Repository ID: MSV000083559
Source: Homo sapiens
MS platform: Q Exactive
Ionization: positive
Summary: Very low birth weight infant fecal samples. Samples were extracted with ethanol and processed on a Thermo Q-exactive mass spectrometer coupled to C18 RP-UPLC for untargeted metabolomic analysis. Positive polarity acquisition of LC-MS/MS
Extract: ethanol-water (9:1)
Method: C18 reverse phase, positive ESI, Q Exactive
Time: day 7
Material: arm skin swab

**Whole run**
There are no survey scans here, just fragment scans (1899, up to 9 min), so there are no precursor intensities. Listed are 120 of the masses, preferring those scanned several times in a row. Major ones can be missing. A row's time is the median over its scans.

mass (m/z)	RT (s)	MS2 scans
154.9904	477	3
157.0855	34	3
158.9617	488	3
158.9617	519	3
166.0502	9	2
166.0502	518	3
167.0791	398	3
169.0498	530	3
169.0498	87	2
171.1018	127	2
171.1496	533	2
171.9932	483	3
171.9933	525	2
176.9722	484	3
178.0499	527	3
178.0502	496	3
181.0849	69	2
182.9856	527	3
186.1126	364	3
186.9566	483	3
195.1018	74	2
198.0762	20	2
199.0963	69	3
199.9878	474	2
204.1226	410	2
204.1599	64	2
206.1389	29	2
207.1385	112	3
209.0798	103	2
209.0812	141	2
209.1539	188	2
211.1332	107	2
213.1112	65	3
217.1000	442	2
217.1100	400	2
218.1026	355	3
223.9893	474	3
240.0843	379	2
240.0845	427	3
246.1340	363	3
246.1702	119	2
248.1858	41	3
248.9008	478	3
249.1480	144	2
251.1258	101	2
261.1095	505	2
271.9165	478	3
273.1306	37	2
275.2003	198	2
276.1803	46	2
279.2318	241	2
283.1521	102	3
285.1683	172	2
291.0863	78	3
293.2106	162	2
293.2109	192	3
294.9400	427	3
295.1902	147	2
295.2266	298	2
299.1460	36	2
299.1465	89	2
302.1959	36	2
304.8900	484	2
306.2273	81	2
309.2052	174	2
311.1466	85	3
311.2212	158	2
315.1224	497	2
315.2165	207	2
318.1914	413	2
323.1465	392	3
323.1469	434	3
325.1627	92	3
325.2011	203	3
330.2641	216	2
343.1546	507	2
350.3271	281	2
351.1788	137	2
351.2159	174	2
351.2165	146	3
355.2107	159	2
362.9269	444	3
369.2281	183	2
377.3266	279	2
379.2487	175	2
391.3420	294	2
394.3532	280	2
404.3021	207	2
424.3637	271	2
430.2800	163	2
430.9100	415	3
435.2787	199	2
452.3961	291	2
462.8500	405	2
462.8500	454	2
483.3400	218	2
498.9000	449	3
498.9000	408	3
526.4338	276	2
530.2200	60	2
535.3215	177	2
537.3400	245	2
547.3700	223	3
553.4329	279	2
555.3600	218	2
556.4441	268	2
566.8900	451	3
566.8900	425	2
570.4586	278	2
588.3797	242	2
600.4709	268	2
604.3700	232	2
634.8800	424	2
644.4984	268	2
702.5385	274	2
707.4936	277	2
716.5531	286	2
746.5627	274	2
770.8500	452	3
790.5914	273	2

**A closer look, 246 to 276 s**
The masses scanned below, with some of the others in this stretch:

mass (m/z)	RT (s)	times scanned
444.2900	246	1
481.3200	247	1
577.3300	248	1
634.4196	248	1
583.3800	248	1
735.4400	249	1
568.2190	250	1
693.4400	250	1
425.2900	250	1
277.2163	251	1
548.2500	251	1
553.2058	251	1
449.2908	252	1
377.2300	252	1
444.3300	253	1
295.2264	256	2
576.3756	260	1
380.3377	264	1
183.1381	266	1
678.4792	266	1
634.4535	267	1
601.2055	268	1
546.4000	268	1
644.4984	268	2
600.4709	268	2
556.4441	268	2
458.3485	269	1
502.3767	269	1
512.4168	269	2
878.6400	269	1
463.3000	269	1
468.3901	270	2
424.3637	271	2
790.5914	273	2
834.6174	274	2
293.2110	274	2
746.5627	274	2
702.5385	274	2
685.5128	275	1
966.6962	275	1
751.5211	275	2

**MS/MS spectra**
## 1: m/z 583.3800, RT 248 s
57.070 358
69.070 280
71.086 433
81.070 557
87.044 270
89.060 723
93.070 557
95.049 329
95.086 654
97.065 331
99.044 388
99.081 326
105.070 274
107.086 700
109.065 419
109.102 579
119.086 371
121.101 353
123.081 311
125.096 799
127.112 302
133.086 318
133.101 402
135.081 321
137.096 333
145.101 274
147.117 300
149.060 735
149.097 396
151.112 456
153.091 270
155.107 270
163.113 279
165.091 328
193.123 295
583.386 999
Ion C30H56NaO9+, likely [M+Na]+ of C30H56O9; structure open. Likely class: Fatty Acyls. This ion alone may not settle the call.
Annotated peaks: 57.070 C4H9+; 69.070 C5H9+; 71.086 C5H11+; 81.070 C6H9+; 87.044 C4H7O2+; 89.060 C4H9O2+; 93.070 C7H9+; 95.049 C6H7O+; 95.086 C7H11+; 97.065 C6H9O+; 99.044 C5H7O2+; 99.081 C6H11O+; 105.070 C8H9+; 107.086 C8H11+; 109.065 C7H9O+; 109.102 C8H13+; 119.086 C9H11+; 127.112 C8H15O+; 137.096 C9H13O+; 145.101 C11H13+; 147.117 C11H15+; 149.060 C9H9O2+; 151.112 C10H15O+; 153.091 C9H13O2+; 155.107 C9H15O2+; 163.113 C11H15O+; 165.091 C10H13O2+; 193.123 C12H17O2+; 583.386 C30H56NaO9+ (precursor)

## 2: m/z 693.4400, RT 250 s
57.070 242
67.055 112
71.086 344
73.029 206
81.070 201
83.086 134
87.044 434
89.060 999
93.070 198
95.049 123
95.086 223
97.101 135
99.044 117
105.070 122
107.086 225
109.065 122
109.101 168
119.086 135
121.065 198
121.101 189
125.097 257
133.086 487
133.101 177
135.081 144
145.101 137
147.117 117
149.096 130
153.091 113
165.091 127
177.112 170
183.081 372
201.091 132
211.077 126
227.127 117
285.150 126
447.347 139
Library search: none. No confident formula. Low-mass fragments fit 147.117 C11H15+, 145.101 C11H13+, 119.086 C9H11+, 109.101 C8H13+, 107.086 C8H11+, 105.070 C8H9+, 97.101 C7H13+, 95.086 C7H11+, 93.070 C7H9+, 89.060 C4H9O2+, 87.044 C4H7O2+, 83.086 C6H11+, 81.070 C6H9+, 73.029 C3H5O2+, 71.086 C5H11+, 67.055 C5H7+, 57.070 C4H9+.

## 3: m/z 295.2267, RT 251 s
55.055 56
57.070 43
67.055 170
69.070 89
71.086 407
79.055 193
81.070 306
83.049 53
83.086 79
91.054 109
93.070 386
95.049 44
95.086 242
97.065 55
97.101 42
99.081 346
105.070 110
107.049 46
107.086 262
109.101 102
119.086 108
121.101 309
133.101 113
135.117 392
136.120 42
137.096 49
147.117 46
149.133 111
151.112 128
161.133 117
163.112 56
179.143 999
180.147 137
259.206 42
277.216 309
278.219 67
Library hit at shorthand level: FA 18:3;O | C18H30O3 | [M+H]+.
Annotated peaks: 55.055 C4H7+; 67.055 C5H7+; 69.070 C5H9+; 71.086 C5H11+; 79.055 C6H7+; 81.070 C6H9+; 83.049 C5H7O+; 83.086 C6H11+; 91.054 C7H7+; 93.070 C7H9+; 95.049 C6H7O+; 95.086 C7H11+; 97.065 C6H9O+; 97.101 C7H13+; 99.081 C6H11O+; 105.070 C8H9+; 107.049 C7H7O+; 107.086 C8H11+; 109.101 C8H13+; 119.086 C9H11+; 135.117 C10H15+; 137.096 C9H13O+; 147.117 C11H15+; 149.133 C11H17+; 151.112 C10H15O+; 161.133 C12H17+; 163.112 C11H15O+; 179.143 C12H19O+; 277.216 C18H29O2+ loss of H2O

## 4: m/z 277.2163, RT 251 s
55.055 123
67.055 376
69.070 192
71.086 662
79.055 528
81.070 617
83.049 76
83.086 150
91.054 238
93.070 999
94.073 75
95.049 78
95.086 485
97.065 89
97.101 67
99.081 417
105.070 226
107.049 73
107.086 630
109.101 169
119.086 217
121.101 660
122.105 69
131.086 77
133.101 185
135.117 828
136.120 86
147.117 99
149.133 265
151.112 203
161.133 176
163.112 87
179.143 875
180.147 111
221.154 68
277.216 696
The ion is C18H29O2+.
Annotated peaks: 55.055 C4H7+; 67.055 C5H7+; 69.070 C5H9+; 71.086 C5H11+; 79.055 C6H7+; 81.070 C6H9+; 83.049 C5H7O+; 83.086 C6H11+; 91.054 C7H7+; 93.070 C7H9+; 95.049 C6H7O+; 95.086 C7H11+; 97.065 C6H9O+; 97.101 C7H13+; 99.081 C6H11O+; 105.070 C8H9+; 107.049 C7H7O+; 107.086 C8H11+; 109.101 C8H13+; 119.086 C9H11+; 131.086 C10H11+; 135.117 C10H15+; 147.117 C11H15+; 149.133 C11H17+; 151.112 C10H15O+; 161.133 C12H17+; 163.112 C11H15O+; 179.143 C12H19O+ loss of C6H10O; 221.154 C14H21O2+ loss of C4H8; 277.216 C18H29O2+ (precursor)

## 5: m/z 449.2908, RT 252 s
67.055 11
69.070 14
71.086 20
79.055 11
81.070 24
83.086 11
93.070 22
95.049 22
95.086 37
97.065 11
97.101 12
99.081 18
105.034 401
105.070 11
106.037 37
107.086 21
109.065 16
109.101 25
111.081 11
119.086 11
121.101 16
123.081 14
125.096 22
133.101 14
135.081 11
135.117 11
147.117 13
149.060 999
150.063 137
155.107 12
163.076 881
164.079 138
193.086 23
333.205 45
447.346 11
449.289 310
Ion formula probably C24H42NaO6+.
Annotated peaks: 105.034 C7H5O+; 149.060 C9H9O2+; 163.076 C10H11O2+; 333.205 C18H30NaO4+; 449.289 C24H42NaO6+ (precursor)

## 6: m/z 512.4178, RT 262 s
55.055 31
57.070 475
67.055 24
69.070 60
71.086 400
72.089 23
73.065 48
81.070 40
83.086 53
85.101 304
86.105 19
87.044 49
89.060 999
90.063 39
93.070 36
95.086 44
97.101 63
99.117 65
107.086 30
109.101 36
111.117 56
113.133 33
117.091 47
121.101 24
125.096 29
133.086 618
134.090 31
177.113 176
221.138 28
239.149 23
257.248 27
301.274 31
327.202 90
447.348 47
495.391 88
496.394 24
Tentatively Dodecylheptaglycol, CCCCCCCCCCCCOCCOCCOCCOCCOCCOCCOCCO or a related isomer (C26H54O8, [M+NH4]+).
Annotated peaks: 57.070 C4H9+; 69.070 C5H9+; 71.086 C5H11+; 73.065 C4H9O+; 81.070 C6H9+; 83.086 C6H11+; 85.101 C6H13+; 87.044 C4H7O2+; 89.060 C4H9O2+; 95.086 C7H11+; 97.101 C7H13+; 99.117 C7H15+; 111.117 C8H15+; 117.091 C6H13O2+; 177.113 C8H17O4+; 327.202 C14H31O8+; 495.391 C26H55O8+ loss of NH3

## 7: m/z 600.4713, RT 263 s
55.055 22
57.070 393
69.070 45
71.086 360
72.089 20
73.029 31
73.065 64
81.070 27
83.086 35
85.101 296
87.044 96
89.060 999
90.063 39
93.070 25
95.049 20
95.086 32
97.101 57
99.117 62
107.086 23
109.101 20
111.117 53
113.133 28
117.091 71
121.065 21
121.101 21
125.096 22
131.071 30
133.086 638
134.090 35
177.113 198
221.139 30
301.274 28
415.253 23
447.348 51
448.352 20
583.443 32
C30H62O10, seen as [M+NH4]+. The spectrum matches Polidocanol, CCCCCCCCCCCCOCCOCCOCCOCCOCCOCCOCCOCCOCCO (MSI level 2). Chain, branch and double-bond positions are not determined.
Annotated peaks: 55.055 C4H7+; 57.070 C4H9+; 69.070 C5H9+; 71.086 C5H11+; 73.065 C4H9O+; 83.086 C6H11+; 85.101 C6H13+; 87.044 C4H7O2+; 89.060 C4H9O2+; 97.101 C7H13+; 99.117 C7H15+; 111.117 C8H15+; 113.133 C8H17+; 117.091 C6H13O2+; 131.071 C6H11O3+; 177.113 C8H17O4+; 221.139 C10H21O5+; 301.274 C18H37O3+; 415.253 C18H39O10+; 583.443 C30H63O10+ loss of NH3

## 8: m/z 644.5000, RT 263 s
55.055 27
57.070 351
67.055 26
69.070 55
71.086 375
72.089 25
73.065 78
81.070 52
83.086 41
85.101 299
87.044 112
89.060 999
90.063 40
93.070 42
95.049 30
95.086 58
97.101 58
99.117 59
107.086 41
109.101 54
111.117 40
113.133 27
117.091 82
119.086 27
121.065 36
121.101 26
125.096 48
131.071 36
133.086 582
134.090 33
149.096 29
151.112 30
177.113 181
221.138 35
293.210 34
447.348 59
Ion formula probably C32H70NO11+. This scan alone may not settle the call.
Candidates for C32H66O11 [M+NH4]+, with the chance of each: CCCCCCCCCCCCOCCOCCOCCOCCOCCOCCOCCOCCOCCOCCO: 24%; CC(C)CC(C)CC(CC(C)C)OCCOCCOCCOCCOCCOCCOCCOCCOCCOCCO: 4%; CCCCCCCCCCC(C)OCCOCCOCCOCCOCCOCCOCCOCCOCCOCCO (in silico): 3%; other: 69%
Annotated peaks: 57.070 C4H9+; 69.070 C5H9+; 71.086 C5H11+; 73.065 C4H9O+; 81.070 C6H9+; 83.086 C6H11+; 85.101 C6H13+; 87.044 C4H7O2+; 89.060 C4H9O2+; 93.070 C7H9+; 95.086 C7H11+; 97.101 C7H13+; 99.117 C7H15+; 107.086 C8H11+; 109.101 C8H13+; 117.091 C6H13O2+; 177.113 C8H17O4+

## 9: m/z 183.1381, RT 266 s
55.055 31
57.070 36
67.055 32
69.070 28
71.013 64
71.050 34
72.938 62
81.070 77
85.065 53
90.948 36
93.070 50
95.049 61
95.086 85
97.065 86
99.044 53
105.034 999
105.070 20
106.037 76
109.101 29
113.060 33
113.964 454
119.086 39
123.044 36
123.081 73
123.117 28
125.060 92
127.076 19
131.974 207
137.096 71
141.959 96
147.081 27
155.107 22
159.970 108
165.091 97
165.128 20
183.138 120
Ion C11H19O2+, likely [M+H]+ of C11H18O2; structure open. Much of the strong signal is not assigned to this ion.

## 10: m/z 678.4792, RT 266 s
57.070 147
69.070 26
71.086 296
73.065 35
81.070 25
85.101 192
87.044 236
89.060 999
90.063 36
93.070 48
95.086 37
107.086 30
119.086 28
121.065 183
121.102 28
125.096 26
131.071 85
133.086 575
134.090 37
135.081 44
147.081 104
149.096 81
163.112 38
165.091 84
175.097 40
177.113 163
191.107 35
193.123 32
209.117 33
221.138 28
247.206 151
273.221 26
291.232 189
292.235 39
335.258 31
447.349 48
Ion C35H68NO11+, likely [M+NH4]+ of C35H64O11; structure open. Likely class: Phenol ethers.
Candidates for C35H64O11 [M+NH4]+, with the chance of each: CCCCCCCCCc1ccc(OCCOCCOCCOCCOCCOCCOCCOCCOCCOCCO)cc1: 29%; CCCCCCC(C)(C)c1ccc(OCCOCCOCCOCCOCCOCCOCCOCCOCCOCCO)cc1: 14%; CC(C)C(C)CC(C)(C)c1ccc(OCCOCCOCCOCCOCCOCCOCCOCCOCCOCCO)cc1: 6%; CC(C)CCCCCCc1ccc(OCCOCCOCCOCCOCCOCCOCCOCCOCCOCCO)cc1: 3%; other: 48%
Annotated peaks: 57.070 C4H9+; 71.086 C5H11+; 85.101 C6H13+; 87.044 C4H7O2+; 89.060 C4H9O2+; 93.070 C7H9+; 121.065 C8H9O+; 131.071 C6H11O3+; 147.081 C10H11O+; 165.091 C10H13O2+; 175.097 C8H15O4+; 177.113 C8H17O4+; 247.206 C17H27O+; 291.232 C19H31O2+

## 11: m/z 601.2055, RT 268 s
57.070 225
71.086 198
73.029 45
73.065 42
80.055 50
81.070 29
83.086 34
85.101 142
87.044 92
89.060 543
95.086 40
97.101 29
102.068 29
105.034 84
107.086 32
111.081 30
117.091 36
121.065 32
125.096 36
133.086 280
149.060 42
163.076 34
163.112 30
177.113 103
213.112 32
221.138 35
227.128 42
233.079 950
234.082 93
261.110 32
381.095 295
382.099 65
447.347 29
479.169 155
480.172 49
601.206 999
Ion C32H34NaO10+, likely [M+Na]+ of C32H34O10; structure open. This ion alone may not settle the call.
Annotated peaks: 57.070 C4H9+; 71.086 C5H11+; 73.029 C3H5O2+; 73.065 C4H9O+; 85.101 C6H13+; 87.044 C4H7O2+; 89.060 C4H9O2+; 95.086 C7H11+; 105.034 C7H5O+; 149.060 C9H9O2+; 177.113 C8H17O4+; 227.128 C12H19O4+; 233.079 C11H14NaO4+; 601.206 C32H34NaO10+ (precursor)

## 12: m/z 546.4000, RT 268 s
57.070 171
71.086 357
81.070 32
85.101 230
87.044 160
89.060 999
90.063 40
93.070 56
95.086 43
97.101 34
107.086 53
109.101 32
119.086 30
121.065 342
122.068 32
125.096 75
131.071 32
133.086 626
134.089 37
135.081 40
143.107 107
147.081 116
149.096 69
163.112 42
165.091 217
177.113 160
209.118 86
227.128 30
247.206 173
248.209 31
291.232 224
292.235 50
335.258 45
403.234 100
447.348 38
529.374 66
Tentatively CCCCCCCCCc1ccc(OCCOCCOCCOCCOCCOCCOCCO)cc1 or a related isomer (C29H52O8, [M+NH4]+). Likely class: Benzene and substituted derivatives.
Candidates for C29H52O8 [M+NH4]+, with the chance of each: CCCCCCCCCc1ccc(OCCOCCOCCOCCOCCOCCOCCO)cc1: 22%; CCCCCCC(C)(C)c1ccc(OCCOCCOCCOCCOCCOCCOCCO)cc1: 18%; other: 60%
Annotated peaks: 57.070 C4H9+; 71.086 C5H11+; 85.101 C6H13+; 87.044 C4H7O2+; 93.070 C7H9+; 95.086 C7H11+; 107.086 C8H11+; 121.065 C8H9O+; 143.107 C8H15O2+; 147.081 C10H11O+; 163.112 C11H15O+; 165.091 C10H13O2+; 209.118 C12H17O3+; 247.206 C17H27O+; 291.232 C19H31O2+; 403.234 C20H35O8+; 529.374 C29H53O8+ loss of NH3

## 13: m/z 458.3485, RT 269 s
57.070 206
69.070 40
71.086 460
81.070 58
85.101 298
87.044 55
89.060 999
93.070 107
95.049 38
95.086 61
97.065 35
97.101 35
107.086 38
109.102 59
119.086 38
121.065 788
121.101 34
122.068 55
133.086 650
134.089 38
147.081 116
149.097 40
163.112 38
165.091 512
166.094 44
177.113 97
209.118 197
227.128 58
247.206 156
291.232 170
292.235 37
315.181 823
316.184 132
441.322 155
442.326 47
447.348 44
Ion C25H48NO6+, likely [M+NH4]+ of C25H44O6; structure open.
Candidates for C25H44O6 [M+NH4]+, with the chance of each: CCCCCCC(C)(C)c1ccc(OCCOCCOCCOCCOCCO)cc1: 28%; CCCCCCCCCc1ccc(OCCOCCOCCOCCOCCO)cc1: 14%; other: 58%
Annotated peaks: 57.070 C4H9+; 69.070 C5H9+; 71.086 C5H11+; 81.070 C6H9+; 85.101 C6H13+; 87.044 C4H7O2+; 93.070 C7H9+; 95.086 C7H11+; 109.102 C8H13+; 121.065 C8H9O+; 147.081 C10H11O+; 165.091 C10H13O2+; 209.118 C12H17O3+; 227.128 C12H19O4+; 247.206 C17H27O+; 315.181 C16H27O6+; 441.322 C25H45O6+ loss of NH3

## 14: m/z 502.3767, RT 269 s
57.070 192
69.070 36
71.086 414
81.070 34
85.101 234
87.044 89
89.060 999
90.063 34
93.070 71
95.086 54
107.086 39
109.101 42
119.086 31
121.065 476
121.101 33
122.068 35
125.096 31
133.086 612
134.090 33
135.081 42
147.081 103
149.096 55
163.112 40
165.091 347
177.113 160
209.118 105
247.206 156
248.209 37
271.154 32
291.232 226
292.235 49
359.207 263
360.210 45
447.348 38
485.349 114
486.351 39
Ion C27H52NO7+, likely [M+NH4]+ of C27H48O7; structure open.
Candidates for C27H48O7 [M+NH4]+, with the chance of each: CCCCCCC(C)(C)c1ccc(OCCOCCOCCOCCOCCOCCO)cc1: 21%; CCCCCCCCCc1ccc(OCCOCCOCCOCCOCCOCCO)cc1: 14%; other: 65%
Annotated peaks: 57.070 C4H9+; 71.086 C5H11+; 85.101 C6H13+; 87.044 C4H7O2+; 93.070 C7H9+; 95.086 C7H11+; 109.101 C8H13+; 121.065 C8H9O+; 147.081 C10H11O+; 163.112 C11H15O+; 165.091 C10H13O2+; 209.118 C12H17O3+; 247.206 C17H27O+; 359.207 C18H31O7+; 485.349 C27H49O7+ loss of NH3

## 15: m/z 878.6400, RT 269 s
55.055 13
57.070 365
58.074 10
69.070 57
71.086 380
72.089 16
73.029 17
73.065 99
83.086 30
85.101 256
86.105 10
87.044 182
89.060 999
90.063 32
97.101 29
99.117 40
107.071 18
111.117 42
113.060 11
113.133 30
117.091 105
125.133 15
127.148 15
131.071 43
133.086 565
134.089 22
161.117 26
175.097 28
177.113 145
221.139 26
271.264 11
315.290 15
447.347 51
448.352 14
Tentatively CCCCCCCCCCCCCOCCOCCOCCOCCOCCOCCOCCOCCOCCOCCOCCOCCOCCOCCOCCO or a related isomer (C43H88O16, [M+NH4]+). Likely class: Organooxygen compounds.
Candidates for C43H88O16 [M+NH4]+, with the chance of each: CCCCCCCCCCCCCOCCOCCOCCOCCOCCOCCOCCOCCOCCOCCOCCOCCOCCOCCOCCO: 28%; CC(C)CCCCCCCCCCOCCOCCOCCOCCOCCOCCOCCOCCOCCOCCOCCOCCOCCOCCOCCO: 7%; other: 65%
Annotated peaks: 57.070 C4H9+; 69.070 C5H9+; 71.086 C5H11+; 73.065 C4H9O+; 85.101 C6H13+; 87.044 C4H7O2+; 89.060 C4H9O2+; 111.117 C8H15+; 117.091 C6H13O2+; 131.071 C6H11O3+; 177.113 C8H17O4+; 447.347 C28H47O4+

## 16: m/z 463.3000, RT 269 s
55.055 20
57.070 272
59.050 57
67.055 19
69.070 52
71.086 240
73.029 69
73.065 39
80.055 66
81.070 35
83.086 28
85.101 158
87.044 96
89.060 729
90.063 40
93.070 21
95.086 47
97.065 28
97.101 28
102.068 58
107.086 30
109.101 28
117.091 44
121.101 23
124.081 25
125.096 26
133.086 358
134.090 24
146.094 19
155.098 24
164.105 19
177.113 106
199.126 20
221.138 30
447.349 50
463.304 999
Ion formula probably C25H44NaO6+.
Candidates for C25H44O6 [M+Na]+, with the chance of each: CCCCCCC(C)(C)c1ccc(OCCOCCOCCOCCOCCO)cc1: 38%; other: 62%
Annotated peaks: 57.070 C4H9+; 59.050 C3H7O+; 69.070 C5H9+; 71.086 C5H11+; 73.029 C3H5O2+; 73.065 C4H9O+; 81.070 C6H9+; 85.101 C6H13+; 87.044 C4H7O2+; 95.086 C7H11+; 107.086 C8H11+; 117.091 C6H13O2+; 463.304 C25H44NaO6+ (precursor)

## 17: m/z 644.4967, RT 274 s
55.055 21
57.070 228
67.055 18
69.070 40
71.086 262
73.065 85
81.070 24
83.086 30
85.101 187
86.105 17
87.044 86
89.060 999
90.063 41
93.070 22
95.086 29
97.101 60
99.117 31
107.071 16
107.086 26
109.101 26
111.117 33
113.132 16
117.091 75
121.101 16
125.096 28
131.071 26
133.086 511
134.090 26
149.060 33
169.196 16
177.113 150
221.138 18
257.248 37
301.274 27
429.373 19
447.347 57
Ion C32H70NO11+, likely [M+NH4]+ of C32H66O11; structure open. This scan alone may not settle the call.
Candidates for C32H66O11 [M+NH4]+, with the chance of each: CCCCCCCCCCCCOCCOCCOCCOCCOCCOCCOCCOCCOCCOCCO: 30%; CC(C)CC(C)CC(CC(C)C)OCCOCCOCCOCCOCCOCCOCCOCCOCCOCCO: 5%; CCCCCCCCCCC(C)OCCOCCOCCOCCOCCOCCOCCOCCOCCOCCO (in silico): 3%; other: 62%
Annotated peaks: 57.070 C4H9+; 71.086 C5H11+; 73.065 C4H9O+; 85.101 C6H13+; 87.044 C4H7O2+; 89.060 C4H9O2+; 97.101 C7H13+; 117.091 C6H13O2+; 177.113 C8H17O4+

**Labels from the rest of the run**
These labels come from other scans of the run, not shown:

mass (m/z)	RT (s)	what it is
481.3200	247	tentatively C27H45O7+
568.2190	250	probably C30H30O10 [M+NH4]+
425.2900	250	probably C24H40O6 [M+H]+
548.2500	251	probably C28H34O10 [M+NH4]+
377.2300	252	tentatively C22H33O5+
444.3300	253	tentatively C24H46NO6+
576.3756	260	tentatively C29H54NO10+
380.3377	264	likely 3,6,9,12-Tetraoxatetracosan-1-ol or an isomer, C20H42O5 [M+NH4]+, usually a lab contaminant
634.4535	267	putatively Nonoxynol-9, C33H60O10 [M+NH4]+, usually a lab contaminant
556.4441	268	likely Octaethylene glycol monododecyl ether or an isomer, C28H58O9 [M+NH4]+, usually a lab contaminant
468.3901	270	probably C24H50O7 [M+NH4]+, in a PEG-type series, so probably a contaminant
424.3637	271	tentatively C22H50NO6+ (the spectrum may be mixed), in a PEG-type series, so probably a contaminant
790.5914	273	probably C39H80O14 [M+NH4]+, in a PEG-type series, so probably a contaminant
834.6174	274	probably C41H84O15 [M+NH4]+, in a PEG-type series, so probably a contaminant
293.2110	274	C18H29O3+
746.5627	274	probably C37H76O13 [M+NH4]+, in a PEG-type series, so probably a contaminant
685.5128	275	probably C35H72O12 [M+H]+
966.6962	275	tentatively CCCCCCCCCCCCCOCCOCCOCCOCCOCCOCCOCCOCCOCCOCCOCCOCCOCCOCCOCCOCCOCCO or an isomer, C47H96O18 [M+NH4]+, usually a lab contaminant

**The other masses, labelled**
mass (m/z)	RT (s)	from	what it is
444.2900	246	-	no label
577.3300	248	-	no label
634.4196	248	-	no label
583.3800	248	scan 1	probably C30H56O9 [M+Na]+
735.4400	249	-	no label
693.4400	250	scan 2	no label
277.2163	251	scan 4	C18H29O2+
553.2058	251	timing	probably [M+Na]+ of the molecule that gives 548.2500 (C28H34O10)
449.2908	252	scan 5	tentatively C24H42NaO6+
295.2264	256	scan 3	putatively FA 18:3;O, C18H30O3 [M+H]+
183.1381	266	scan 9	probably C11H18O2 [M+H]+ (the spectrum may be mixed)
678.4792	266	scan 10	probably C35H64O11 [M+NH4]+, in a PEG-type series, so probably a contaminant
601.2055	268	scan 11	probably C32H34O10 [M+Na]+
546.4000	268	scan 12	tentatively CCCCCCCCCc1ccc(OCCOCCOCCOCCOCCOCCOCCO)cc1 or an isomer, C29H52O8 [M+NH4]+, usually a lab contaminant
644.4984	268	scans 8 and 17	probably C32H66O11 [M+NH4]+, in a PEG-type series, so probably a contaminant
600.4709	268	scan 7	putatively Polidocanol or an isomer, C30H62O10 [M+NH4]+, usually a lab contaminant
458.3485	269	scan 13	probably C25H44O6 [M+NH4]+, in a PEG-type series, so probably a contaminant
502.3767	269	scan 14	probably C27H48O7 [M+NH4]+, in a PEG-type series, so probably a contaminant
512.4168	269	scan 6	tentatively Dodecylheptaglycol or an isomer, C26H54O8 [M+NH4]+, usually a lab contaminant
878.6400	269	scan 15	tentatively CCCCCCCCCCCCCOCCOCCOCCOCCOCCOCCOCCOCCOCCOCCOCCOCCOCCOCCOCCO or an isomer, C43H88O16 [M+NH4]+, usually a lab contaminant
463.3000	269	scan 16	tentatively C25H44NaO6+
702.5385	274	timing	probably [M+NH4]+ of the molecule that gives 685.5128 (C35H72O12)
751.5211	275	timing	probably [M+Na]+ of the molecule that gives 746.5627 (C37H76O13), in a PEG-type series, so probably a contaminant

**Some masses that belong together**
- At 251 s, 2 masses probably come from one molecule, C28H34O10: 548.2500 [M+NH4]+ and 553.2058 [M+Na]+.
- At 274 s, 2 masses probably come from one molecule, C37H76O13, in a PEG-type series, so probably a contaminant: 746.5627 [M+NH4]+ and 751.5211 [M+Na]+.
- At 275 s, 2 masses probably come from one molecule, C35H72O12: 685.5128 [M+H]+ and 702.5385 [M+NH4]+.